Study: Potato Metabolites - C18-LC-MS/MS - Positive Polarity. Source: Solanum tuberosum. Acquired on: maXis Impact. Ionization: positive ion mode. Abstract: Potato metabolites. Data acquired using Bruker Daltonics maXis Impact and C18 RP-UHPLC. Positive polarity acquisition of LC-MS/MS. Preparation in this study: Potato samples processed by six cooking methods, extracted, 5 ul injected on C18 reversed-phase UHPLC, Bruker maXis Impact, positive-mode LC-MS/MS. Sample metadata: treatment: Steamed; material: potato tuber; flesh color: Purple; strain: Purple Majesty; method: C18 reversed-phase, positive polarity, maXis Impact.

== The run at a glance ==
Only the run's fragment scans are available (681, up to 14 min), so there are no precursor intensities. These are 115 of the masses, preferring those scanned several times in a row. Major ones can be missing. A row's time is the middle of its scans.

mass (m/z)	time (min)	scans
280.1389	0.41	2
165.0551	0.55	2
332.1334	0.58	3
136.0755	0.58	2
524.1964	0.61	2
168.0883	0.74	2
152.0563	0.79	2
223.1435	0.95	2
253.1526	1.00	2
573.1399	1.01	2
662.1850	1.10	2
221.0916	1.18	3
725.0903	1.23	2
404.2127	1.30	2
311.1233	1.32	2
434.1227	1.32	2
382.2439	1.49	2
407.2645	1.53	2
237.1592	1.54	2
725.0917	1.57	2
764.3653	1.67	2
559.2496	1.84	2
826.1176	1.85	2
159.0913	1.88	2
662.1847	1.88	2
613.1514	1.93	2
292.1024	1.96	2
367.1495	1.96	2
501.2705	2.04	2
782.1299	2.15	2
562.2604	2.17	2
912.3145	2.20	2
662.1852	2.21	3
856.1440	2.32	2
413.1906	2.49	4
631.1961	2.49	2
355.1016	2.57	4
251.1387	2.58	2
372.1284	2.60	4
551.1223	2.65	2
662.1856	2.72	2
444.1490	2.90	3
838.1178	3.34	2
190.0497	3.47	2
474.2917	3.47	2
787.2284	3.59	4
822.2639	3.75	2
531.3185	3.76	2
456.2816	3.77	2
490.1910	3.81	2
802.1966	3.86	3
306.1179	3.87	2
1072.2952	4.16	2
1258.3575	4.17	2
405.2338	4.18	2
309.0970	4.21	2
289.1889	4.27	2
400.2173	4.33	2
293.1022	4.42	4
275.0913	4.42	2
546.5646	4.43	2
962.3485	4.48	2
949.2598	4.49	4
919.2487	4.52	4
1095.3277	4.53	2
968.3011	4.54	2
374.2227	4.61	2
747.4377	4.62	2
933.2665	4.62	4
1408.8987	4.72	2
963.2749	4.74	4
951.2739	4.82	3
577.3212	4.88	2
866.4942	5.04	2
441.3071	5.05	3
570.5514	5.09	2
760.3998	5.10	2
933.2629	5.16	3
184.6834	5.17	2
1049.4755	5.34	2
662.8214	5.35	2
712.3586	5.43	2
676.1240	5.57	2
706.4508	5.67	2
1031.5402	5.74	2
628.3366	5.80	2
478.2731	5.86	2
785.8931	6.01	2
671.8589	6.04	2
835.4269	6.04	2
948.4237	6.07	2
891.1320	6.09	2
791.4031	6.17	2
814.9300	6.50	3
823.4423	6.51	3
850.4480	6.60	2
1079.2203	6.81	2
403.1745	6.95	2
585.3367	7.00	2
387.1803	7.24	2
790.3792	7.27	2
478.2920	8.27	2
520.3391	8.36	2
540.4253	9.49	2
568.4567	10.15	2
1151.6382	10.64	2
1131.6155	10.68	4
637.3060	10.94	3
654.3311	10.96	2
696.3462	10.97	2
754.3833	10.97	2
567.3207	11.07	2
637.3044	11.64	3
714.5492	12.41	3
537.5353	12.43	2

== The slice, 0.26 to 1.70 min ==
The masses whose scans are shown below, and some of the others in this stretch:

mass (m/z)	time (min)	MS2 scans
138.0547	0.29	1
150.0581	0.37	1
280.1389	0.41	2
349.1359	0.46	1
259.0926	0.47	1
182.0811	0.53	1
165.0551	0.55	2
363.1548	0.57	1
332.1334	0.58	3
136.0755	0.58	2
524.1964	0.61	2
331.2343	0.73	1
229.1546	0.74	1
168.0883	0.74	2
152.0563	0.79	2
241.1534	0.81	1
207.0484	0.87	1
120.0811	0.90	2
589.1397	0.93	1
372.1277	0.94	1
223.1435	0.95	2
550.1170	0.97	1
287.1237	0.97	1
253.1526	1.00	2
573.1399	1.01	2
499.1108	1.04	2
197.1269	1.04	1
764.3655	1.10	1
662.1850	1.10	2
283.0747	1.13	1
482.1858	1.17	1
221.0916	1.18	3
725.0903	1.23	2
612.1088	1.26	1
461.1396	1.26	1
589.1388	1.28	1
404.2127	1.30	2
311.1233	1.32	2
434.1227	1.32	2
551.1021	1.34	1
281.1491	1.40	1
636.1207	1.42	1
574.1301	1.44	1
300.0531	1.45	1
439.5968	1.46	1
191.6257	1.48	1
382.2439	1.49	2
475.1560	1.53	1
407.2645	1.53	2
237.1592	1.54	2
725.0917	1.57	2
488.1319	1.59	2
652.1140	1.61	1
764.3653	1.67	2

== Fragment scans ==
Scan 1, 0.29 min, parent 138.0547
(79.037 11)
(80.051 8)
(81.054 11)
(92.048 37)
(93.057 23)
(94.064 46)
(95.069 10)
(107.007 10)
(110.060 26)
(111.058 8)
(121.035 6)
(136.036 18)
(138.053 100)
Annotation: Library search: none. Ranked ion formulas (unconfirmed): C7H8NO2+ 0.94. The first would be C7H7NO2 as [M+H]+. Mass differences fit CO to 110.060, CO2 to 94.064, CH2O2 to 92.048. Low-mass fragments fit 110.060 C6H8NO+.

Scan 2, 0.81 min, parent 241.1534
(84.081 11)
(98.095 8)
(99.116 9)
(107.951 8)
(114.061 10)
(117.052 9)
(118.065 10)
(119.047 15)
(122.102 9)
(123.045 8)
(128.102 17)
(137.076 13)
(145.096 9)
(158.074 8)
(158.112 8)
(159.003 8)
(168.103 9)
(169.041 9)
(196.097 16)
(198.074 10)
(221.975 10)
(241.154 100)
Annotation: Best ion formula, uncertain: C12H21N2O3+. This scan alone may not settle the call.

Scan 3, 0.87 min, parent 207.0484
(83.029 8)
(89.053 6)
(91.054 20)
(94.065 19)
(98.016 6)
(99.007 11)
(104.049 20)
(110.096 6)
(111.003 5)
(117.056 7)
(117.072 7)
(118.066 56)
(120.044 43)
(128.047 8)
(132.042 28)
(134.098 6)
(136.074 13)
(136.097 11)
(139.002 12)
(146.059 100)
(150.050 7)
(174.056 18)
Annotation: Best ion formula, uncertain: C7H11O7+. The call may need more than this one scan. Much of the strong signal is not assigned to this ion.

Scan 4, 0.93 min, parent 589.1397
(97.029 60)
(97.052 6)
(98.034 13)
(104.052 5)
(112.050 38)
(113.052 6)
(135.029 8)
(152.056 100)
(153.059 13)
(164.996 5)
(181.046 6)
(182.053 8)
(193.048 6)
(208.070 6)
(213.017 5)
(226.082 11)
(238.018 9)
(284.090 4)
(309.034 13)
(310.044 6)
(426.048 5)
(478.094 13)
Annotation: [M+H]+ of C19H25N8O12P; a weak lead is Nc1ccn(C2OC(COP(=O)(O)OC3C(CO)OC(n4cnc5c(=O)[nH]c(N)nc54)C3O)C(O)C2O)c(=O)n1 or something close to it.
Candidates for C19H25N8O12P [M+H]+, with the chance of each:
- Nc1ccn(C2OC(COP(=O)(O)OC3C(CO)OC(n4cnc5c(=O)[nH]c(N)nc54)C3O)C(O)C2O)c(=O)n1 14%
- N=c1ccn(C2OC(CO)C(O)C2OP(=O)(O)OCC2OC(n3cnc4c(O)nc(=N)[nH]c43)C(O)C2O)c(O)n1 12%
- Nc1ccn(C2OC(CO)C(OP(=O)(O)OCC3OC(n4cnc5c(=O)[nH]c(N)nc54)C(O)C3O)C2O)c(=O)n1 6%
- something else 68%

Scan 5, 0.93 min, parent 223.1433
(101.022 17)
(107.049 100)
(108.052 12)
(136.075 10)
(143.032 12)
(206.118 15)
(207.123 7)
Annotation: Ion formula C12H19N2O2+; adduct and structure open. This scan alone may not settle the call.

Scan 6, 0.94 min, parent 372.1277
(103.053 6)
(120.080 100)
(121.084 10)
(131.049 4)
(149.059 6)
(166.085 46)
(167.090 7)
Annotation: C16H22NO9+; most likely C16H21NO9 as [M+H]+. No structure assigned. Likely class: Carboxylic acids and derivatives.

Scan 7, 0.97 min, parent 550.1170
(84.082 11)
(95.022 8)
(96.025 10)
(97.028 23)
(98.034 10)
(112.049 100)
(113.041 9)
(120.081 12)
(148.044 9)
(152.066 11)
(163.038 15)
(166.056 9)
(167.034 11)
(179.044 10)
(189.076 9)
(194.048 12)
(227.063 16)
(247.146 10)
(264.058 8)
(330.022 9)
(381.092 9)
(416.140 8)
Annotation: Best ion formula, uncertain: C18H25N5O13P+.
Candidates for C18H24N5O13P [M+H]+, with the chance of each:
- Nc1ccn(C2OC(CO)C(OP(=O)(O)OCC3OC(n4ccc(=O)[nH]c4=O)C(O)C3O)C2O)c(=O)n1 39%
- Nc1ccn(C2OC(COP(=O)(O)OC3C(CO)OC(n4ccc(=O)[nH]c4=O)C3O)C(O)C2O)c(=O)n1 8%
- something else 53%

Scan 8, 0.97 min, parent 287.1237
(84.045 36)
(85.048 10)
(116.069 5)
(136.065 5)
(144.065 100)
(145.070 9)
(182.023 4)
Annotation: The ion at 144.065 would be the monomer if this is a proton-bound dimer. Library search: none. No formula scored well. Mass differences fit C8H13NO5 to 84.045. Low-mass fragments fit 144.065 C6H10NO3+, 116.069 C5H10NO2+, 84.045 C4H6NO+.

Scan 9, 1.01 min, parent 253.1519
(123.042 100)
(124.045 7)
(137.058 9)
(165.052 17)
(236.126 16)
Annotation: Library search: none. Ranked ion formulas (unconfirmed): C11H22N2NaO3+ 0.47. Mass differences fit NH3 to 236.126.

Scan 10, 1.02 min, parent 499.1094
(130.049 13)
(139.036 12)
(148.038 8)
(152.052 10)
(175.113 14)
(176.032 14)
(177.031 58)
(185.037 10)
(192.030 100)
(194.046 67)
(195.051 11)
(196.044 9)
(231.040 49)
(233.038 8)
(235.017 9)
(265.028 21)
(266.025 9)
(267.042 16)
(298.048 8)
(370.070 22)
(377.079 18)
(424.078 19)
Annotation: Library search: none. No formula scored well. Mass differences fit C2H5NO2 to 424.078.

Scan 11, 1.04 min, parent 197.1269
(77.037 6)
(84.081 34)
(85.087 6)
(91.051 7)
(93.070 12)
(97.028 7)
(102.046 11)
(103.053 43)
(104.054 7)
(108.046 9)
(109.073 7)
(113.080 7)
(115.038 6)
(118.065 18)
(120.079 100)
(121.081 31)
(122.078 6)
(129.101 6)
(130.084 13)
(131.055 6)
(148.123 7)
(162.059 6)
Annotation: Best ion formula, uncertain: C10H17N2O2+. This scan alone may not settle the call.

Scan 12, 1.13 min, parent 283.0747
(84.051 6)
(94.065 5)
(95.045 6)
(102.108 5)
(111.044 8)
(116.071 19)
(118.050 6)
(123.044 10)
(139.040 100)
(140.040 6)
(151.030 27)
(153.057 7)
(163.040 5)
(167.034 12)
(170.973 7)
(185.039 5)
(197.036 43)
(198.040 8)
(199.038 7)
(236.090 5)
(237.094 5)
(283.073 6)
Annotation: Best ion formula, uncertain: C12H15N2O4S+.

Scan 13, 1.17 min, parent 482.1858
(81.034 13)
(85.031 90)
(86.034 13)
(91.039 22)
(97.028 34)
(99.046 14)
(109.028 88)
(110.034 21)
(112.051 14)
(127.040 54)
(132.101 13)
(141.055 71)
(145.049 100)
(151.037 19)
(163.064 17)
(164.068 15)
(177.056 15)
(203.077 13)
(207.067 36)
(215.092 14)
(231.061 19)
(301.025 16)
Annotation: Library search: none. No formula scored well. Low-mass fragments fit 91.039 C3H7O3+.

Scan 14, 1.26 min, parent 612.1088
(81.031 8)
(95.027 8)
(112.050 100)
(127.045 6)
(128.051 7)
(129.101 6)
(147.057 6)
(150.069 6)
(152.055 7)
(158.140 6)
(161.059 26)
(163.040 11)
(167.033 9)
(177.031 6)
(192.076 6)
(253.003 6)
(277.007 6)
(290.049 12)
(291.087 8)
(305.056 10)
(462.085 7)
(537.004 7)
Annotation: C19H28N5O14P2+; most likely C19H27N5O14P2 as [M+H]+. No structure assigned. Likely class: Pyrimidine nucleotides.
Candidates for C19H27N5O14P2 [M+H]+, with the chance of each:
- Cc1cn(C2CC(O)C(COP(=O)(O)OC3CC(n4ccc(N)nc4=O)OC3COP(=O)(O)O)O2)c(=O)[nH]c1=O 14%
- Cc1cn(C2CC(O)C(COP(=O)(O)OP(=O)(O)OCC3OC(n4ccc(N)nc4=O)CC3O)O2)c(=O)[nH]c1=O 9%
- Cc1cn(C2CC(OP(=O)(O)OCC3OC(n4ccc(N)nc4=O)CC3OP(=O)(O)O)C(CO)O2)c(=O)[nH]c1=O 8%
- Cc1cn(C2CC(OP(=O)(O)OCC3OC(n4ccc(N)nc4=O)CC3O)C(COP(=O)(O)O)O2)c(=O)[nH]c1=O 8%
- Cc1cn(C2CC(O)C(C(OP(=O)(O)O)C3CC(n4ccc(N)nc4=O)OC3COP(=O)(O)O)O2)c(=O)[nH]c1=O 5%
- something else 56%

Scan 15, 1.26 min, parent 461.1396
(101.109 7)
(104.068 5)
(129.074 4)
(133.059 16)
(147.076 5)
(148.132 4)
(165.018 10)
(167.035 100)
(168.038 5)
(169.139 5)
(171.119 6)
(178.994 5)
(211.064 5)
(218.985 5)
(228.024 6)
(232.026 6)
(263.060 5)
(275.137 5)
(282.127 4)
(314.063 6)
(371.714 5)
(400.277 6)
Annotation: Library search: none. Ranked ion formulas (unconfirmed): C18H25N2O12+ 0.10.

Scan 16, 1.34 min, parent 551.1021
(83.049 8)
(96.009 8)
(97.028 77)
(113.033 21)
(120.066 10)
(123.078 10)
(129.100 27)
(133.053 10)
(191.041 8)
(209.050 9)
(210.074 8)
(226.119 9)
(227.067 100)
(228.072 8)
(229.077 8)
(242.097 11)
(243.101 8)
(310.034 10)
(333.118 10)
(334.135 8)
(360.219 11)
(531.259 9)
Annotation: C18H24N4O14P+; most likely C18H23N4O14P as [M+H]+. No structure assigned. Likely class: Pyrimidine nucleotides.
Candidates for C18H23N4O14P [M+H]+, with the chance of each:
- Uridylyl-(3',5')-uridine, O=c1ccn(C2OC(COP(=O)(O)OC3C(CO)OC(n4ccc(=O)[nH]c4=O)C3O)C(O)C2O)c(=O)[nH]1 39%
- O=c1ccn(C2OC(COP(=O)(O)OC3C(O)C(CO)OC3n3ccc(=O)[nH]c3=O)C(O)C2O)c(=O)[nH]1 12%
- O=c1ccn(C2OC(COP(=O)(O)OCC3OC(n4ccc(=O)[nH]c4=O)C(O)C3O)C(O)C2O)c(=O)[nH]1 11%
- something else 38%

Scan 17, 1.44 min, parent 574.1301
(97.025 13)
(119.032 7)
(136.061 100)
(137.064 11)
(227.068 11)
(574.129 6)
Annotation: [M+H]+ of C19H24N7O12P; a weak lead is Nc1ncnc2c1ncn2C1OC(CO)C(OP(=O)(O)OCC2OC(n3ccc(=O)[nH]c3=O)C(O)C2O)C1O or something close to it.
Candidates for C19H24N7O12P [M+H]+, with the chance of each:
- Nc1ncnc2c1ncn2C1OC(CO)C(OP(=O)(O)OCC2OC(n3ccc(=O)[nH]c3=O)C(O)C2O)C1O 30%
- Nc1ncnc2c1ncn2C1OC(COP(=O)(O)OC2C(O)C(CO)OC2n2ccc(O)nc2=O)C(O)C1O 19%
- Uridylyladenosine, Nc1ncnc2c1ncn2C1OC(COP(=O)(O)OC2C(CO)OC(n3ccc(=O)[nH]c3=O)C2O)C(O)C1O 15%
- Nc1ncnc2c1ncn2C1OC(CO)C(O)C1OP(=O)(O)OCC1OC(n2ccc(=O)[nH]c2=O)C(O)C1O 4%
- something else 32%

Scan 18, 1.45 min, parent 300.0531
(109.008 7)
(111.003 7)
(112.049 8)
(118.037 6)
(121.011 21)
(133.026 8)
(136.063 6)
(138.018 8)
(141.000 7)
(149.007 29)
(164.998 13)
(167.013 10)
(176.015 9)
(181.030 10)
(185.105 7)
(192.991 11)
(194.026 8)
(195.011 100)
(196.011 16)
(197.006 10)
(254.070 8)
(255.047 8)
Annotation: Best ion formula, uncertain: C12H14NO6S+. This scan alone may not settle the call.

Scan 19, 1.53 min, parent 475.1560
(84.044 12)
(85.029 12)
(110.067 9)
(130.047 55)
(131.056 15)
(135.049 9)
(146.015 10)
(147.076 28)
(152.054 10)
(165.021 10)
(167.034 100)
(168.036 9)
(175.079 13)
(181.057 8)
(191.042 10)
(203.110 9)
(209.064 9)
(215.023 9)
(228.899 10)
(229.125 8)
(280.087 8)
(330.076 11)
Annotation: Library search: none. No formula scored well. Low-mass fragments fit 147.076 C5H11N2O3+, 85.029 C4H5O2+, 84.044 C4H6NO+.

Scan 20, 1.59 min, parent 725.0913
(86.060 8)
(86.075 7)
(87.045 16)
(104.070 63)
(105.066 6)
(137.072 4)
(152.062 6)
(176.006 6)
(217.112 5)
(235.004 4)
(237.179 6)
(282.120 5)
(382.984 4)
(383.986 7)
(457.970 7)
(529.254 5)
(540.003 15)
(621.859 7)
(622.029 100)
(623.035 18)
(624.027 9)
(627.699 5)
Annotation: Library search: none. No formula scored well. Low-mass fragments fit 104.070 C4H10NO2+, 87.045 C4H7O2+, 86.060 C4H8NO+.

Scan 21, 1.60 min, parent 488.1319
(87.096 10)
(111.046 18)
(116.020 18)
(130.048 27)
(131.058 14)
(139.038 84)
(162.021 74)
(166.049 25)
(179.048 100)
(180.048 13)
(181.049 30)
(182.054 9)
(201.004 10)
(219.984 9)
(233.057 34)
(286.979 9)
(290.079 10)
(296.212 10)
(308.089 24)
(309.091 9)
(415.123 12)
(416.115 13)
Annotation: C19H26N3O10S+; most likely C19H25N3O10S as [M+H]+. No structure assigned. This scan alone may not settle the call.
Candidates for C19H25N3O10S [M+H]+, with the chance of each:
- NC(CCC(=O)NC(CSC(CC(=O)O)c1ccc(O)c(O)c1)C(=O)NCC(=O)O)C(=O)O (in silico) 10%
- something else 90%

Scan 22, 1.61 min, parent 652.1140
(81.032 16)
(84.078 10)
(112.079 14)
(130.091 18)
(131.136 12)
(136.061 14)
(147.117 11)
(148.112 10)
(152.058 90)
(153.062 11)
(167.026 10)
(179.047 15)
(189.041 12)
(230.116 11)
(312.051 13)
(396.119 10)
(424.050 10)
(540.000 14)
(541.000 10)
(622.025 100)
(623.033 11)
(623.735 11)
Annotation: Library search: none. No formula scored well. Low-mass fragments fit 148.112 C10H14N+, 147.117 C11H15+.

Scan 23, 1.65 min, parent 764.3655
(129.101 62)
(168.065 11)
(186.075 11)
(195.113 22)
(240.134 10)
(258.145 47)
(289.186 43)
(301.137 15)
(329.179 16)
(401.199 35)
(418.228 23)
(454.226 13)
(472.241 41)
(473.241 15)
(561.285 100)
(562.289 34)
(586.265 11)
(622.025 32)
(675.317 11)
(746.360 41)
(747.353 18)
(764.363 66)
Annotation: [M+H]+ of C31H53N7O15; a weak lead is CC(=O)NC1C(O)OC(CO)C(O)C1OC(C)C(=O)NC(C)C(=O)NC(CCC(=O)NC(CCCCN)C(=O)NC(C)C(=O)NC(C)C(=O)O)C(=O)O or something close to it. Likely class: Polypeptides.
Candidates for C31H53N7O15 [M+H]+, with the chance of each:
- CC(=O)NC1C(O)OC(CO)C(O)C1OC(C)C(=O)NC(C)C(=O)NC(CCC(=O)NC(CCCCN)C(=O)NC(C)C(=O)NC(C)C(=O)O)C(=O)O 43%
- something else 57%

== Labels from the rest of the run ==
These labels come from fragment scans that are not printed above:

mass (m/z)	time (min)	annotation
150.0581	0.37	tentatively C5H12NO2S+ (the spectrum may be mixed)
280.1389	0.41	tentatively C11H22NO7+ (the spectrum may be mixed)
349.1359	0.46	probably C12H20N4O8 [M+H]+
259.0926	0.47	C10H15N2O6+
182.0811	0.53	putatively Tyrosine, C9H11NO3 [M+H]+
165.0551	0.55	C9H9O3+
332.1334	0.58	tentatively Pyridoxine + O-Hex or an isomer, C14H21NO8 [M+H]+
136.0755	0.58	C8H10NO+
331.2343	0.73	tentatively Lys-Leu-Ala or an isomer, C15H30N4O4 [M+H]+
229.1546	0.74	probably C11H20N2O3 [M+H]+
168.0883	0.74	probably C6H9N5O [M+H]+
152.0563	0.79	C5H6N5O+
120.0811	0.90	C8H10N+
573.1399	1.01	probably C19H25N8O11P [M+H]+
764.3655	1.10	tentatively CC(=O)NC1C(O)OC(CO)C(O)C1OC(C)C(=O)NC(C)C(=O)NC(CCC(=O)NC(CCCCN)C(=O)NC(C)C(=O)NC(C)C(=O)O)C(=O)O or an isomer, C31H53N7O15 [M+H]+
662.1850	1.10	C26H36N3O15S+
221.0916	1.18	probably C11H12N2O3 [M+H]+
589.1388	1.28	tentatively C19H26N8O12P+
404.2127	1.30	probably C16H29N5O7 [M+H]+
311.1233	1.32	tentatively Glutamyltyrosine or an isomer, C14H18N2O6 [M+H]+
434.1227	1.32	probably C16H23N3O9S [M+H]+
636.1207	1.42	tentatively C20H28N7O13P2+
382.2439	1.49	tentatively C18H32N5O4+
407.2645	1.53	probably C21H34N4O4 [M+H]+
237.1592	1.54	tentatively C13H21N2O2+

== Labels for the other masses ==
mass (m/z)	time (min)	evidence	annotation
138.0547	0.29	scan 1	no label
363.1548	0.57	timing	probably [2M+H]+ of the molecule that gives 182.0811 (putatively Tyrosine)
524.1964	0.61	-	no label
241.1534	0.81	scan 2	tentatively C12H21N2O3+
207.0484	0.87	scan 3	tentatively C7H11O7+ (the spectrum may be mixed)
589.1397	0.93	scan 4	tentatively Nc1ccn(C2OC(COP(=O)(O)OC3C(CO)OC(n4cnc5c(=O)[nH]c(N)nc54)C3O)C(O)C2O)c(=O)n1 or an isomer, C19H25N8O12P [M+H]+
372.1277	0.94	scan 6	probably C16H21NO9 [M+H]+
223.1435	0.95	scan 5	probably C12H19N2O2+
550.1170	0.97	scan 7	tentatively C18H25N5O13P+
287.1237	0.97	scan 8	no label
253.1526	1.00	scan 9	no label
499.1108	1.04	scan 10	no label
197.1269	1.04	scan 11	tentatively C10H17N2O2+
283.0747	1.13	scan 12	tentatively C12H15N2O4S+
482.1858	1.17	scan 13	no label
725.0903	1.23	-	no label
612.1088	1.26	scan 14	probably C19H27N5O14P2 [M+H]+
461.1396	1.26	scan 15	no label
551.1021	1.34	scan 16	probably C18H23N4O14P [M+H]+
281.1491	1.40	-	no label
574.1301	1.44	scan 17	tentatively Nc1ncnc2c1ncn2C1OC(CO)C(OP(=O)(O)OCC2OC(n3ccc(=O)[nH]c3=O)C(O)C2O)C1O or an isomer, C19H24N7O12P [M+H]+
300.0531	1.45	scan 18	tentatively C12H14NO6S+
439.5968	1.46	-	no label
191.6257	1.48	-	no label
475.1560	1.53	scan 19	no label
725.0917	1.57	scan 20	no label
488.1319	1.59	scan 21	probably C19H25N3O10S [M+H]+
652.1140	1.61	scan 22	no label
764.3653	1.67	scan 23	tentatively CC(=O)NC1C(O)OC(CO)C(O)C1OC(C)C(=O)NC(C)C(=O)NC(CCC(=O)NC(CCCCN)C(=O)NC(C)C(=O)NC(C)C(=O)O)C(=O)O or an isomer, C31H53N7O15 [M+H]+

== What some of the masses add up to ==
- At 0.53 min, 2 masses probably come from one molecule, putatively Tyrosine (C9H11NO3): 182.0811 [M+H]+ and 363.1548 [2M+H]+.